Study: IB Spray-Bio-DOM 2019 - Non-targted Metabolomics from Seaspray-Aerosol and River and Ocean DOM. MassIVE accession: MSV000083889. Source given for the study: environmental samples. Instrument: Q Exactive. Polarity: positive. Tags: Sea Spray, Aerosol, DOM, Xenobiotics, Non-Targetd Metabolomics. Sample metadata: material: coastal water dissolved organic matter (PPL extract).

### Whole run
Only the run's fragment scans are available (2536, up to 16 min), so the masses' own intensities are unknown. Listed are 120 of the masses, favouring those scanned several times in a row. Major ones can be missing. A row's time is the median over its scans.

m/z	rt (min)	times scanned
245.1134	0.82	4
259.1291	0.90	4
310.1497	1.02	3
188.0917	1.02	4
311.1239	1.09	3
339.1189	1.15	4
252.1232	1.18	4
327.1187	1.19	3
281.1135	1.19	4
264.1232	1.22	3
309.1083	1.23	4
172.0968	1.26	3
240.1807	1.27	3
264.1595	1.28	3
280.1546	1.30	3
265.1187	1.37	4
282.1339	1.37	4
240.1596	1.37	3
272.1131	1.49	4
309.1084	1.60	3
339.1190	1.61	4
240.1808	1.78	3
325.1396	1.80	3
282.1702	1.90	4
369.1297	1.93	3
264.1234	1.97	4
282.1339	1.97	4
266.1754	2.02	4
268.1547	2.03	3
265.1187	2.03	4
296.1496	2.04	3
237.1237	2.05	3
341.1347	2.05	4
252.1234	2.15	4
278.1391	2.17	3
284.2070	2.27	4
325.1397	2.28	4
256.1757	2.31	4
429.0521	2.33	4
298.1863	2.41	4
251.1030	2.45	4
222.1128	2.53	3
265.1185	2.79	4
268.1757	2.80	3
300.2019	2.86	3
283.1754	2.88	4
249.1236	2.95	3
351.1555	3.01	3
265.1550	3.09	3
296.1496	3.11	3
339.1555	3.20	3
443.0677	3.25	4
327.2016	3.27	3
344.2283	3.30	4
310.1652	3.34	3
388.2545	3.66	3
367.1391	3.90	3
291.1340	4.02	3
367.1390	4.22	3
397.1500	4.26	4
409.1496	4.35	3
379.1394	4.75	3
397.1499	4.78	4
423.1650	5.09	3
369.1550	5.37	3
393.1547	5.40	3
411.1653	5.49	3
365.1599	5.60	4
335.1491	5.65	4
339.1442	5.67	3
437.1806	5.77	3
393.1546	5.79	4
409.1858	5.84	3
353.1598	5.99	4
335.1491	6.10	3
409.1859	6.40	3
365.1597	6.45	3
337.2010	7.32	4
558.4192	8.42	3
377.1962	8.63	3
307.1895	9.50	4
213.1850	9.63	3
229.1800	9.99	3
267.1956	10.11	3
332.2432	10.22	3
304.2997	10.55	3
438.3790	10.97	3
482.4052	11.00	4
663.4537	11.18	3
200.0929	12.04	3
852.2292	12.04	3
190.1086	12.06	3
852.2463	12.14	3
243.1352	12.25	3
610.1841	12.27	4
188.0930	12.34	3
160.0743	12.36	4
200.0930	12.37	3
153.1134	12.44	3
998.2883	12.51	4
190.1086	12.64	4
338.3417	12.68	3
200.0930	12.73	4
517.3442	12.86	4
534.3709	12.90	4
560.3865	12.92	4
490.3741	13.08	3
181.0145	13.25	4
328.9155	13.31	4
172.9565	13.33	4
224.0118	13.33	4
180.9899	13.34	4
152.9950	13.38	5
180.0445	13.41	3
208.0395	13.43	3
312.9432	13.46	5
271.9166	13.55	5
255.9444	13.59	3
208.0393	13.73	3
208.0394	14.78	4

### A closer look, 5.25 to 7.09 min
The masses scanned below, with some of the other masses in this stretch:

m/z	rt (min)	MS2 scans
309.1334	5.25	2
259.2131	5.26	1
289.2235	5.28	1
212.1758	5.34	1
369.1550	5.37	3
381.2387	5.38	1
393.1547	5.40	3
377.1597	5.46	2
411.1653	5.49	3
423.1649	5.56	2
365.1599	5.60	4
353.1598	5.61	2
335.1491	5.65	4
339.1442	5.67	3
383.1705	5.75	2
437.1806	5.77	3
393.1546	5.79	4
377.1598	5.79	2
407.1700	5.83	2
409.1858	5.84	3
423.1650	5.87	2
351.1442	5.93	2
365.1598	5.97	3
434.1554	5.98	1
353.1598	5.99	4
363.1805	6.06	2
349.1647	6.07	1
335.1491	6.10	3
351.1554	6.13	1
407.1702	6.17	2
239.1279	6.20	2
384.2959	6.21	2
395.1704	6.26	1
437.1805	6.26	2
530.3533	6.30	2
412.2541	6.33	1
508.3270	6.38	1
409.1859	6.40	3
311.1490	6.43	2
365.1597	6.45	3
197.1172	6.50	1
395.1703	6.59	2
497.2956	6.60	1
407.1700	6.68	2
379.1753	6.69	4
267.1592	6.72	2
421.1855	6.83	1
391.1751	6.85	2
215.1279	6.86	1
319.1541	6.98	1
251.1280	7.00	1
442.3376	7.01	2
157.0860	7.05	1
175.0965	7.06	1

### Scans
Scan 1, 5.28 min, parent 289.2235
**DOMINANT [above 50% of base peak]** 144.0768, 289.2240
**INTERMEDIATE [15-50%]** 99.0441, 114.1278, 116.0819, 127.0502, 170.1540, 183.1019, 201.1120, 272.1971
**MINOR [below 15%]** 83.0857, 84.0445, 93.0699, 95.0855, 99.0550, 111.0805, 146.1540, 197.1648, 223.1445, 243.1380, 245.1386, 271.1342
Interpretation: Best ion formula, uncertain: C13H29N4O3+.
Fragment ions:
  83.0857 C6H11+
  84.0445 C4H6NO+
  93.0699 C7H9+
  95.0855 C7H11+
  99.0441 C5H7O2+
  99.0550 C4H7N2O+
  111.0805 C7H11O+
  114.1278 C7H16N+
  116.0819 C4H10N3O+
  127.0502 C5H7N2O2+
  144.0768 C5H10N3O2+
  146.1540 C8H20NO+
  170.1540 C10H20NO+
  197.1648 C11H21N2O+ (C2H8N2O2 lost)
  272.1971 C13H26N3O3+ (NH3 lost)
  289.2240 C13H29N4O3+ (precursor)

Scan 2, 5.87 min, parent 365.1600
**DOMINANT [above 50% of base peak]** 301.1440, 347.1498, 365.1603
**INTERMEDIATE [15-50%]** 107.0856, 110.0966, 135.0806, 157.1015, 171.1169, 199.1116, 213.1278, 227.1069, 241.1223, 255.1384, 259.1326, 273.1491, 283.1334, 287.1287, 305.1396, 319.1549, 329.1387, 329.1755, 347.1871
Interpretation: C19H25O7+; most likely C19H24O7 as [M+H]+. No structure assigned.
Fragment ions:
  107.0856 C8H11+
  135.0806 C9H11O+
  157.1015 C12H13+
  171.1169 C13H15+
  199.1116 C14H15O+
  213.1278 C15H17O+
  227.1069 C15H15O2+
  241.1223 C16H17O2+
  255.1384 C17H19O2+
  259.1326 C16H19O3+
  273.1491 C17H21O3+ (C2H4O4 lost)
  283.1334 C18H19O3+
  287.1287 C17H19O4+ (C2H6O3 lost)
  301.1440 C18H21O4+ (CH2O2 + H2O lost)
  319.1549 C18H23O5+ (CH2O2 lost)
  329.1387 C19H21O5+ (2 H2O lost)
  347.1498 C19H23O6+ (H2O lost)
  365.1603 C19H25O7+ (precursor)

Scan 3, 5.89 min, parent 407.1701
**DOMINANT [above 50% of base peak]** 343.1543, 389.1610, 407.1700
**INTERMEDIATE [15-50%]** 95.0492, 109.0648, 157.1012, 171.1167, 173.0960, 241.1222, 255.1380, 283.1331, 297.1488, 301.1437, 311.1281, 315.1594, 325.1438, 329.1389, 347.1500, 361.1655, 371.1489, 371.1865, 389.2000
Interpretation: C21H27O8+; most likely C21H26O8 as [M+H]+. No structure assigned.
Fragment ions:
  95.0492 C6H7O+
  109.0648 C7H9O+
  157.1012 C12H13+
  171.1167 C13H15+
  173.0960 C12H13O+
  241.1222 C16H17O2+
  255.1380 C17H19O2+
  283.1331 C18H19O3+
  297.1488 C19H21O3+
  301.1437 C18H21O4+
  311.1281 C19H19O4+
  315.1594 C19H23O4+ (C2H4O4 lost)
  325.1438 C20H21O4+
  329.1389 C19H21O5+ (C2H6O3 lost)
  343.1543 C20H23O5+ (CH2O2 + H2O lost)
  347.1500 C19H23O6+ (C2H4O2 lost)
  361.1655 C20H25O6+ (CH2O2 lost)
  371.1489 C21H23O6+ (2 H2O lost)
  407.1700 C21H27O8+ (precursor)

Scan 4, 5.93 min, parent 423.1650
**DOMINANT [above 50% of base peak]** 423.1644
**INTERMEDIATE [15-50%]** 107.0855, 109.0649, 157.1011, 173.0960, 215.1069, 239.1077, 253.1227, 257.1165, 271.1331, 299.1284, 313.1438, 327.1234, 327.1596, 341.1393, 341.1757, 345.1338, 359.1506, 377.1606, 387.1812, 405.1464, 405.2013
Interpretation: C21H27O9+; most likely C21H26O9 as [M+H]+. No structure assigned.
Fragment ions:
  107.0855 C8H11+
  109.0649 C7H9O+
  157.1011 C12H13+
  173.0960 C12H13O+
  215.1069 C14H15O2+
  239.1077 C16H15O2+
  253.1227 C17H17O2+
  257.1165 C16H17O3+
  271.1331 C17H19O3+
  299.1284 C18H19O4+
  313.1438 C19H21O4+
  327.1234 C19H19O5+
  327.1596 C20H23O4+ (CH4O5 lost)
  341.1393 C20H21O5+
  345.1338 C19H21O6+ (C2H6O3 lost)
  377.1606 C20H25O7+ (CH2O2 lost)
  423.1644 C21H27O9+ (precursor)

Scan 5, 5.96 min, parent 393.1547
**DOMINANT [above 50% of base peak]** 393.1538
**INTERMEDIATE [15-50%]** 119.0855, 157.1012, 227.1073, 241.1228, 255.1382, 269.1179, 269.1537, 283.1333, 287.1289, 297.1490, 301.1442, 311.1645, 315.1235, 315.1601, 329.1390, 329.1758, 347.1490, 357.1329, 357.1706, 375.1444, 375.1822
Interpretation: C20H25O8+; most likely C20H24O8 as [M+H]+. No structure assigned.
Fragment ions:
  119.0855 C9H11+
  157.1012 C12H13+
  227.1073 C15H15O2+
  241.1228 C16H17O2+
  255.1382 C17H19O2+
  269.1179 C17H17O3+
  269.1537 C18H21O2+
  283.1333 C18H19O3+
  297.1490 C19H21O3+ (CH4O5 lost)
  301.1442 C18H21O4+ (C2H4O4 lost)
  315.1235 C18H19O5+ (C2H6O3 lost)
  315.1601 C19H23O4+ (CH2O4 lost)
  329.1390 C19H21O5+ (CH2O2 + H2O lost)
  347.1490 C19H23O6+ (CH2O2 lost)
  357.1329 C20H21O6+ (2 H2O lost)
  375.1444 C20H23O7+ (H2O lost)
  393.1538 C20H25O8+ (precursor)

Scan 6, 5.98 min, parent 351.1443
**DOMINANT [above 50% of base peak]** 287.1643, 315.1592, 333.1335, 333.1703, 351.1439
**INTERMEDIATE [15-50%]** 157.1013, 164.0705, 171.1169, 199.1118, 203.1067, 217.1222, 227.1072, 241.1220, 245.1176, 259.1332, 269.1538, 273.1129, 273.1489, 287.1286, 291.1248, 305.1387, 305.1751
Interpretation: C18H23O7+; most likely C18H22O7 as [M+H]+. No structure assigned.
Fragment ions:
  157.1013 C12H13+
  171.1169 C13H15+
  199.1118 C14H15O+
  203.1067 C13H15O2+
  217.1222 C14H17O2+
  227.1072 C15H15O2+
  241.1220 C16H17O2+
  245.1176 C15H17O3+
  259.1332 C16H19O3+ (C2H4O4 lost)
  273.1129 C16H17O4+ (C2H6O3 lost)
  273.1489 C17H21O3+ (CH2O4 lost)
  287.1286 C17H19O4+ (CH2O2 + H2O lost)
  305.1387 C17H21O5+ (CH2O2 lost)
  333.1335 C18H21O6+ (H2O lost)
  351.1439 C18H23O7+ (precursor)

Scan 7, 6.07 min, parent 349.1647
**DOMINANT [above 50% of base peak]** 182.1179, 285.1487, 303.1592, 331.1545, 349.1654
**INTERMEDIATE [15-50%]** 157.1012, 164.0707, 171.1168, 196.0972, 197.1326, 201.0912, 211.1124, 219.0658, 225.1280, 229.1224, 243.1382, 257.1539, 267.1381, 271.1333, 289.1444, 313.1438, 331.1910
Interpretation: C19H25O6+; most likely C19H24O6 as [M+H]+. No structure assigned.
Fragment ions:
  157.1012 C12H13+
  171.1168 C13H15+
  197.1326 C15H17+
  201.0912 C13H13O2+
  211.1124 C15H15O+
  219.0658 C12H11O4+
  225.1280 C16H17O+
  229.1224 C15H17O2+
  243.1382 C16H19O2+
  257.1539 C17H21O2+ (C2H4O4 lost)
  267.1381 C18H19O2+
  271.1333 C17H19O3+ (C2H6O3 lost)
  285.1487 C18H21O3+ (CH2O2 + H2O lost)
  289.1444 C17H21O4+ (C2H4O2 lost)
  303.1592 C18H23O4+ (CH2O2 lost)
  313.1438 C19H21O4+ (2 H2O lost)
  331.1545 C19H23O5+ (H2O lost)
  349.1654 C19H25O6+ (precursor)

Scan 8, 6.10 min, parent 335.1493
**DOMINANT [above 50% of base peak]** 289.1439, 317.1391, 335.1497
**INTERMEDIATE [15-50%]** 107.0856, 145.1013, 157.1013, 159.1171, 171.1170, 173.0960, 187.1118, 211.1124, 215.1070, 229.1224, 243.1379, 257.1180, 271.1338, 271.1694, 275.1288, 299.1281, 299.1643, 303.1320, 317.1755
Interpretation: C18H23O6+; most likely C18H22O6 as [M+H]+. No structure assigned.
Fragment ions:
  107.0856 C8H11+
  145.1013 C11H13+
  157.1013 C12H13+
  159.1171 C12H15+
  171.1170 C13H15+
  173.0960 C12H13O+
  187.1118 C13H15O+
  211.1124 C15H15O+
  215.1070 C14H15O2+
  229.1224 C15H17O2+
  243.1379 C16H19O2+ (C2H4O4 lost)
  257.1180 C16H17O3+ (C2H6O3 lost)
  271.1338 C17H19O3+ (CH2O2 + H2O lost)
  275.1288 C16H19O4+ (C2H4O2 lost)
  289.1439 C17H21O4+ (CH2O2 lost)
  299.1281 C18H19O4+ (2 H2O lost)
  317.1391 C18H21O5+ (H2O lost)
  335.1497 C18H23O6+ (precursor)

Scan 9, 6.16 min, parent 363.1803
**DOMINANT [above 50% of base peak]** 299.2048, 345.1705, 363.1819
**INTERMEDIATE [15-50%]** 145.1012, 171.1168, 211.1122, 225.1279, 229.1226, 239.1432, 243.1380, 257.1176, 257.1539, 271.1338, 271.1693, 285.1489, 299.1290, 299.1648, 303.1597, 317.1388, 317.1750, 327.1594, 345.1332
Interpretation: C20H27O6+; most likely C20H26O6 as [M+H]+. No structure assigned.
Fragment ions:
  145.1012 C11H13+
  171.1168 C13H15+
  211.1122 C15H15O+
  225.1279 C16H17O+
  229.1226 C15H17O2+
  239.1432 C17H19O+
  243.1380 C16H19O2+
  257.1176 C16H17O3+
  257.1539 C17H21O2+
  271.1338 C17H19O3+ (C3H8O3 lost)
  271.1693 C18H23O2+ (C2H4O4 lost)
  285.1489 C18H21O3+ (C2H6O3 lost)
  299.1648 C19H23O3+ (CH2O2 + H2O lost)
  303.1597 C18H23O4+ (C2H4O2 lost)
  317.1388 C18H21O5+ (C2H6O lost)
  317.1750 C19H25O4+ (CH2O2 lost)
  327.1594 C20H23O4+ (2 H2O lost)
  345.1705 C20H25O5+ (H2O lost)
  363.1819 C20H27O6+ (precursor)

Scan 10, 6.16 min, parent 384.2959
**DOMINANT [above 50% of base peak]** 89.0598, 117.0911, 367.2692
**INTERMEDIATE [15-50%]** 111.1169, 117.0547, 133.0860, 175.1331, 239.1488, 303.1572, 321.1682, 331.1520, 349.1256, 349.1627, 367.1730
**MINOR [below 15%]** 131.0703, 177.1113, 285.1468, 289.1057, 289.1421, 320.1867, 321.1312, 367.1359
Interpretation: C18H42NO7+; most likely C18H38O7 as [M+NH4]+. No structure assigned. This scan alone may not settle the call.
Fragment ions:
  89.0598 C4H9O2+
  111.1169 C8H15+
  117.0547 C5H9O3+
  117.0911 C6H13O2+
  131.0703 C6H11O3+
  133.0860 C6H13O3+
  175.1331 C9H19O3+
  177.1113 C8H17O4+
  239.1488 C10H23O6+
  367.2692 C18H39O7+ (NH3 lost)
Ranked candidates for C18H38O7 [M+NH4]+:
  OCCCCCCCCOCCOCCOCCOCCOCCO 0.13
  CCCCCCC(O)COCCOCCOCCOCCOCCO 0.08
  none of these 0.79

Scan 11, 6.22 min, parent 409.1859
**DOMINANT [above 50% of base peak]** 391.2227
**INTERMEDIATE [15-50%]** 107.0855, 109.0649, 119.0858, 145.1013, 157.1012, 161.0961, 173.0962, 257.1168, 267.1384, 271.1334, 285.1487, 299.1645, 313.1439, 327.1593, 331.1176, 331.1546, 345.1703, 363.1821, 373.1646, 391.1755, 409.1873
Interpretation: C21H29O8+; most likely C21H28O8 as [M+H]+. No structure assigned.
Fragment ions:
  107.0855 C8H11+
  109.0649 C7H9O+
  119.0858 C9H11+
  145.1013 C11H13+
  157.1012 C12H13+
  161.0961 C11H13O+
  173.0962 C12H13O+
  257.1168 C16H17O3+
  267.1384 C18H19O2+
  271.1334 C17H19O3+
  285.1487 C18H21O3+
  299.1645 C19H23O3+
  313.1439 C19H21O4+
  327.1593 C20H23O4+
  331.1176 C18H19O6+
  331.1546 C19H23O5+ (C2H6O3 lost)
  345.1703 C20H25O5+ (CH2O2 + H2O lost)
  373.1646 C21H25O6+ (2 H2O lost)
  391.1755 C21H27O7+ (H2O lost)
  409.1873 C21H29O8+ (precursor)

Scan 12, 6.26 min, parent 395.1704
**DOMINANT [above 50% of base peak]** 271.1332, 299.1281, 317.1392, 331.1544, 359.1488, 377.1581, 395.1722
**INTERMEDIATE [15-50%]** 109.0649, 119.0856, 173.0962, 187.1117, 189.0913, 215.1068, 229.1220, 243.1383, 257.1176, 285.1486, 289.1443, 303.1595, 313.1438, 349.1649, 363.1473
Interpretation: C20H27O8+; most likely C20H26O8 as [M+H]+. No structure assigned.
Fragment ions:
  109.0649 C7H9O+
  119.0856 C9H11+
  173.0962 C12H13O+
  187.1117 C13H15O+
  189.0913 C12H13O2+
  215.1068 C14H15O2+
  229.1220 C15H17O2+
  243.1383 C16H19O2+
  257.1176 C16H17O3+
  271.1332 C17H19O3+
  285.1486 C18H21O3+
  289.1443 C17H21O4+
  299.1281 C18H19O4+
  303.1595 C18H23O4+ (C2H4O4 lost)
  313.1438 C19H21O4+
  317.1392 C18H21O5+ (C2H6O3 lost)
  331.1544 C19H23O5+ (CH2O2 + H2O lost)
  349.1649 C19H25O6+ (CH2O2 lost)
  359.1488 C20H23O6+ (2 H2O lost)
  395.1722 C20H27O8+ (precursor)

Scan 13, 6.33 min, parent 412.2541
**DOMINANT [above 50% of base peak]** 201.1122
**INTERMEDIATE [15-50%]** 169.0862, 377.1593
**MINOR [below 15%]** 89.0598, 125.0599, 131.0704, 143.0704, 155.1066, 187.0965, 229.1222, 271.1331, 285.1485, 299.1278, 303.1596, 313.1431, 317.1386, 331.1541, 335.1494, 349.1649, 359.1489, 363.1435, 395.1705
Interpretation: C18H38NO9+; most likely C18H34O9 as [M+NH4]+. No structure assigned. This scan alone may not settle the call.
Fragment ions:
  131.0704 C6H11O3+
  143.0704 C7H11O3+
  169.0862 C9H13O3+
  187.0965 C9H15O4+
  201.1122 C10H17O4+

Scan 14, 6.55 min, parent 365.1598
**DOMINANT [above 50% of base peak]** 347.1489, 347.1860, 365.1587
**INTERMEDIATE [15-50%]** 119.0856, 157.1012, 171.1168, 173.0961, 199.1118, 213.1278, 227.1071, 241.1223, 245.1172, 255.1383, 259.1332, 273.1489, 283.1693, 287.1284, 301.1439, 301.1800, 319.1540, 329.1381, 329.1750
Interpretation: C19H25O7+; most likely C19H24O7 as [M+H]+. No structure assigned.
Fragment ions:
  119.0856 C9H11+
  157.1012 C12H13+
  171.1168 C13H15+
  173.0961 C12H13O+
  199.1118 C14H15O+
  213.1278 C15H17O+
  227.1071 C15H15O2+
  241.1223 C16H17O2+
  245.1172 C15H17O3+
  255.1383 C17H19O2+
  259.1332 C16H19O3+
  273.1489 C17H21O3+ (C2H4O4 lost)
  287.1284 C17H19O4+ (C2H6O3 lost)
  301.1439 C18H21O4+ (CH2O2 + H2O lost)
  319.1540 C18H23O5+ (CH2O2 lost)
  329.1381 C19H21O5+ (2 H2O lost)
  347.1489 C19H23O6+ (H2O lost)
  365.1587 C19H25O7+ (precursor)

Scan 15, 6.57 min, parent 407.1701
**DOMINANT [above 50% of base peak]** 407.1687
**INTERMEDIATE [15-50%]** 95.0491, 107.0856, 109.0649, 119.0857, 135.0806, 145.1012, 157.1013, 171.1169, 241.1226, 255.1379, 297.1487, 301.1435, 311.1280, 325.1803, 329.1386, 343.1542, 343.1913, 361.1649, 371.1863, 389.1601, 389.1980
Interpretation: C21H27O8+; most likely C21H26O8 as [M+H]+. No structure assigned. This scan alone may not settle the call.
Fragment ions:
  95.0491 C6H7O+
  107.0856 C8H11+
  109.0649 C7H9O+
  119.0857 C9H11+
  135.0806 C9H11O+
  145.1012 C11H13+
  157.1013 C12H13+
  171.1169 C13H15+
  241.1226 C16H17O2+
  255.1379 C17H19O2+
  297.1487 C19H21O3+
  301.1435 C18H21O4+
  311.1280 C19H19O4+
  329.1386 C19H21O5+ (C2H6O3 lost)
  343.1542 C20H23O5+ (CH2O2 + H2O lost)
  361.1649 C20H25O6+ (CH2O2 lost)
  389.1601 C21H25O7+ (H2O lost)
  407.1687 C21H27O8+ (precursor)

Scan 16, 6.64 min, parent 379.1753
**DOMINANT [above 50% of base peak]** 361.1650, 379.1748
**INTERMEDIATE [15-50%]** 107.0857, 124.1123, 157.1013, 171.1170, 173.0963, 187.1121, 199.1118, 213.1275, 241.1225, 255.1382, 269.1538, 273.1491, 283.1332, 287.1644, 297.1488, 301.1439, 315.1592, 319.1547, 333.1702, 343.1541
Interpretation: C20H27O7+; most likely C20H26O7 as [M+H]+. No structure assigned.
Fragment ions:
  107.0857 C8H11+
  157.1013 C12H13+
  171.1170 C13H15+
  173.0963 C12H13O+
  187.1121 C13H15O+
  199.1118 C14H15O+
  213.1275 C15H17O+
  241.1225 C16H17O2+
  255.1382 C17H19O2+
  269.1538 C18H21O2+
  273.1491 C17H21O3+
  283.1332 C18H19O3+
  287.1644 C18H23O3+ (C2H4O4 lost)
  297.1488 C19H21O3+
  301.1439 C18H21O4+ (C2H6O3 lost)
  315.1592 C19H23O4+ (CH2O2 + H2O lost)
  319.1547 C18H23O5+ (C2H4O2 lost)
  333.1702 C19H25O5+ (CH2O2 lost)
  343.1541 C20H23O5+ (2 H2O lost)
  361.1650 C20H25O6+ (H2O lost)
  379.1748 C20H27O7+ (precursor)

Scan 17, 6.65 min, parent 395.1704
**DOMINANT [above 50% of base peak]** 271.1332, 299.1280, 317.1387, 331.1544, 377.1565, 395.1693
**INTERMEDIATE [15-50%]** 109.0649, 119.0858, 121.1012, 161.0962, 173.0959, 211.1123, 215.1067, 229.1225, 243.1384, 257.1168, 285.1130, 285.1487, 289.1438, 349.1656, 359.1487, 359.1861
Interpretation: C20H27O8+; most likely C20H26O8 as [M+H]+. No structure assigned. This scan alone may not settle the call.
Fragment ions:
  109.0649 C7H9O+
  119.0858 C9H11+
  121.1012 C9H13+
  161.0962 C11H13O+
  173.0959 C12H13O+
  211.1123 C15H15O+
  215.1067 C14H15O2+
  229.1225 C15H17O2+
  243.1384 C16H19O2+
  257.1168 C16H17O3+
  271.1332 C17H19O3+
  285.1130 C17H17O4+
  285.1487 C18H21O3+
  289.1438 C17H21O4+
  299.1280 C18H19O4+
  317.1387 C18H21O5+ (C2H6O3 lost)
  331.1544 C19H23O5+ (CH2O2 + H2O lost)
  349.1656 C19H25O6+ (CH2O2 lost)
  359.1487 C20H23O6+ (2 H2O lost)
  395.1693 C20H27O8+ (precursor)
Ranked candidates for C20H26O8 [M+H]+:
  C=C1CC2OC(=O)C(C)C2C(CC(=O)O)(C(=O)OC)C1CCC(C)=CC(=O)O 0.07
  CC1COC2C(O)C34C5CC(C(C)(C)C)C36CC(=O)OC6OC4(C(=O)O5)C12O 0.03
  COC(=O)C(C)C1OC(=O)C=C2C1C(O)C1OC(=O)C3(C)CCC(O)C2(C)C13 0.03
  none of these 0.87

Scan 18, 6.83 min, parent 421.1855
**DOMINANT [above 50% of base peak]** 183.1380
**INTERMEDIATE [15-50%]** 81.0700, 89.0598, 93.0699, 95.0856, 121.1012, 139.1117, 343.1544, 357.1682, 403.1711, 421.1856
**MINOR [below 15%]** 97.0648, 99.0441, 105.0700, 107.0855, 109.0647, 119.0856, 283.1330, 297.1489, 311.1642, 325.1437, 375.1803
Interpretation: C22H29O8+; most likely C22H28O8 as [M+H]+. No structure assigned.
Fragment ions:
  81.0700 C6H9+
  89.0598 C4H9O2+
  93.0699 C7H9+
  95.0856 C7H11+
  97.0648 C6H9O+
  99.0441 C5H7O2+
  105.0700 C8H9+
  107.0855 C8H11+
  109.0647 C7H9O+
  119.0856 C9H11+
  121.1012 C9H13+
  139.1117 C9H15O+
  183.1380 C11H19O2+
  283.1330 C18H19O3+
  297.1489 C19H21O3+
  311.1642 C20H23O3+
  325.1437 C20H21O4+
  343.1544 C20H23O5+ (C2H6O3 lost)
  375.1803 C21H27O6+ (CH2O2 lost)
  421.1856 C22H29O8+ (precursor)

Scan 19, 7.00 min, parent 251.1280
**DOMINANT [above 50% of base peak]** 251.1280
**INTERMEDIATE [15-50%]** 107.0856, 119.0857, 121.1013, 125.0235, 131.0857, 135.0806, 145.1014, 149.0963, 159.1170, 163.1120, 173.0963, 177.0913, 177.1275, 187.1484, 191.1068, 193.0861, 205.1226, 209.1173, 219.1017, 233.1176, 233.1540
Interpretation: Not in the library, but it fragments like Terrecyclic Acid (C=C1C(=O)CC2C3CCC(C(=O)O)C12CC3(C)C) offset by +1.9793 = +O -CH2. Formula C14H18O4, [M+H]+. The formula is firmer than the structure.
Fragment ions:
  107.0856 C8H11+
  119.0857 C9H11+
  121.1013 C9H13+
  131.0857 C10H11+
  135.0806 C9H11O+
  145.1014 C11H13+
  149.0963 C10H13O+
  159.1170 C12H15+ (C2H4O4 lost)
  163.1120 C11H15O+ (C3H4O3 lost)
  173.0963 C12H13O+ (C2H6O3 lost)
  177.0913 C11H13O2+ (C3H6O2 lost)
  177.1275 C12H17O+ (C2H2O3 lost)
  191.1068 C12H15O2+ (C2H4O2 lost)
  193.0861 C11H13O3+ (C3H6O lost)
  205.1226 C13H17O2+ (CH2O2 lost)
  209.1173 C12H17O3+ (C2H2O lost)
  233.1176 C14H17O3+ (H2O lost)
  251.1280 C14H19O4+ (precursor)

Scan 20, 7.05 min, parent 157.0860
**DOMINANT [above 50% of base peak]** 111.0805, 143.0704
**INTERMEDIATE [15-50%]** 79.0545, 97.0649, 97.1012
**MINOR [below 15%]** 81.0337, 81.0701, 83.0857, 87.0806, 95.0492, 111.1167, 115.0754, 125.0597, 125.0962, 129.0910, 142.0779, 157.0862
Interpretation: Ion formula C8H13O3+; adduct and structure open.
Fragment ions:
  79.0545 C6H7+ (C2H6O3 lost)
  81.0337 C5H5O+ (C3H8O2 lost)
  81.0701 C6H9+ (C2H4O3 lost)
  83.0857 C6H11+ (C2H2O3 lost)
  87.0806 C5H11O+ (C3H2O2 lost)
  97.0649 C6H9O+ (C2H4O2 lost)
  111.0805 C7H11O+ (CH2O2 lost)
  125.0597 C7H9O2+ (CH4O lost)
  129.0910 C7H13O2+ (CO lost)
  143.0704 C7H11O3+ (CH2 lost)
  157.0862 C8H13O3+ (precursor)

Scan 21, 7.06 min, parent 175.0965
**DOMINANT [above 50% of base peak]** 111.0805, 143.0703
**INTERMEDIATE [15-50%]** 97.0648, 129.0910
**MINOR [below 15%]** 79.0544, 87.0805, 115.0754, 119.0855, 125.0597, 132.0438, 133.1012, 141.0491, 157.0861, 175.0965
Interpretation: Ion formula C8H15O4+; adduct and structure open.
Fragment ions:
  79.0544 C6H7+
  87.0805 C5H11O+ (C3H4O3 lost)
  97.0648 C6H9O+ (C2H6O3 lost)
  111.0805 C7H11O+ (CH2O2 + H2O lost)
  125.0597 C7H9O2+
  129.0910 C7H13O2+ (CH2O2 lost)
  143.0703 C7H11O3+ (CH4O lost)
  157.0861 C8H13O3+ (H2O lost)
  175.0965 C8H15O4+ (precursor)

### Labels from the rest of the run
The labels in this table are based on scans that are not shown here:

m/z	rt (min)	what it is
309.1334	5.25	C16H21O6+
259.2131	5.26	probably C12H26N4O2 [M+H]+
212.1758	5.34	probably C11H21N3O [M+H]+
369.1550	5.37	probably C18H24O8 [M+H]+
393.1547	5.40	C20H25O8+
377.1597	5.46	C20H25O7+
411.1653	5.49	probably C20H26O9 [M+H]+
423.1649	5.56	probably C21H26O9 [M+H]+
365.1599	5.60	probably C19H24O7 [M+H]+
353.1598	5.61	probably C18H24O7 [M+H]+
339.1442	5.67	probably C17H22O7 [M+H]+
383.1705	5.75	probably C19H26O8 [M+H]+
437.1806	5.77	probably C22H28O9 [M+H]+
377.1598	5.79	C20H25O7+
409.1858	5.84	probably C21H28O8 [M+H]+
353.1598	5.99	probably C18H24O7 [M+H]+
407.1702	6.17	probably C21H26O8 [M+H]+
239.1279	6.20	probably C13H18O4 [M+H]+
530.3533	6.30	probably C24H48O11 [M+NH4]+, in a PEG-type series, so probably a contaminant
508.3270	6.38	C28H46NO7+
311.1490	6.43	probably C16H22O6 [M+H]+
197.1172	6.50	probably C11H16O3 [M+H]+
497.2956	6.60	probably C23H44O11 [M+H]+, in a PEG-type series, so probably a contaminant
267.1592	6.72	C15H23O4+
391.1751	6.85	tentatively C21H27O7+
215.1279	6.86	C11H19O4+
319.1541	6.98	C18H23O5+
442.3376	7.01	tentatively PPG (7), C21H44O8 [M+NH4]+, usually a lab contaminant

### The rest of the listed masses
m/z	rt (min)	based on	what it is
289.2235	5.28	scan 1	tentatively C13H29N4O3+
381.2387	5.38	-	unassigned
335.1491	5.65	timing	probably [M+H-H2O]+ of the molecule that gives 353.1598 (C18H24O7)
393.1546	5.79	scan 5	probably C20H24O8 [M+H]+
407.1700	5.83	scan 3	probably C21H26O8 [M+H]+
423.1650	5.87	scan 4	probably C21H26O9 [M+H]+
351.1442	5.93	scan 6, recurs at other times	probably C18H22O7 [M+H]+ (perhaps background, or a peak's tail)
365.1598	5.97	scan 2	probably C19H24O7 [M+H]+
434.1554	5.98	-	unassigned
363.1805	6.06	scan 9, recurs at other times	probably C20H26O6 [M+H]+ (perhaps background, or a peak's tail)
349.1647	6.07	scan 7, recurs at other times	probably C19H24O6 [M+H]+ (perhaps background, or a peak's tail)
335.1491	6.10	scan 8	probably C18H22O6 [M+H]+
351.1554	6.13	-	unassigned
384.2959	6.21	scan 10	probably C18H38O7 [M+NH4]+
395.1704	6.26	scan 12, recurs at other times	probably C20H26O8 [M+H]+ (perhaps background, or a peak's tail)
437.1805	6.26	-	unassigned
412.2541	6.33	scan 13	probably C18H34O9 [M+NH4]+, in a PEG-type series, so probably a contaminant
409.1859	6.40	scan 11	probably C21H28O8 [M+H]+
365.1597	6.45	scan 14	probably C19H24O7 [M+H]+
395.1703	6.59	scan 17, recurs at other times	probably C20H26O8 [M+H]+ (perhaps background, or a peak's tail)
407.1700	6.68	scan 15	probably C21H26O8 [M+H]+
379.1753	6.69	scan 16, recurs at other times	probably C20H26O7 [M+H]+ (perhaps background, or a peak's tail)
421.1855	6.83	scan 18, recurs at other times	probably C22H28O8 [M+H]+ (perhaps background, or a peak's tail)
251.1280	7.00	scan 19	probably C14H18O4 [M+H]+
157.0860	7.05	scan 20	C8H13O3+
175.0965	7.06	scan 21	C8H15O4+

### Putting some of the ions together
- At 5.61 min, 2 masses probably come from one molecule, C18H24O7: 353.1598 [M+H]+ and 335.1491 [M+H-H2O]+.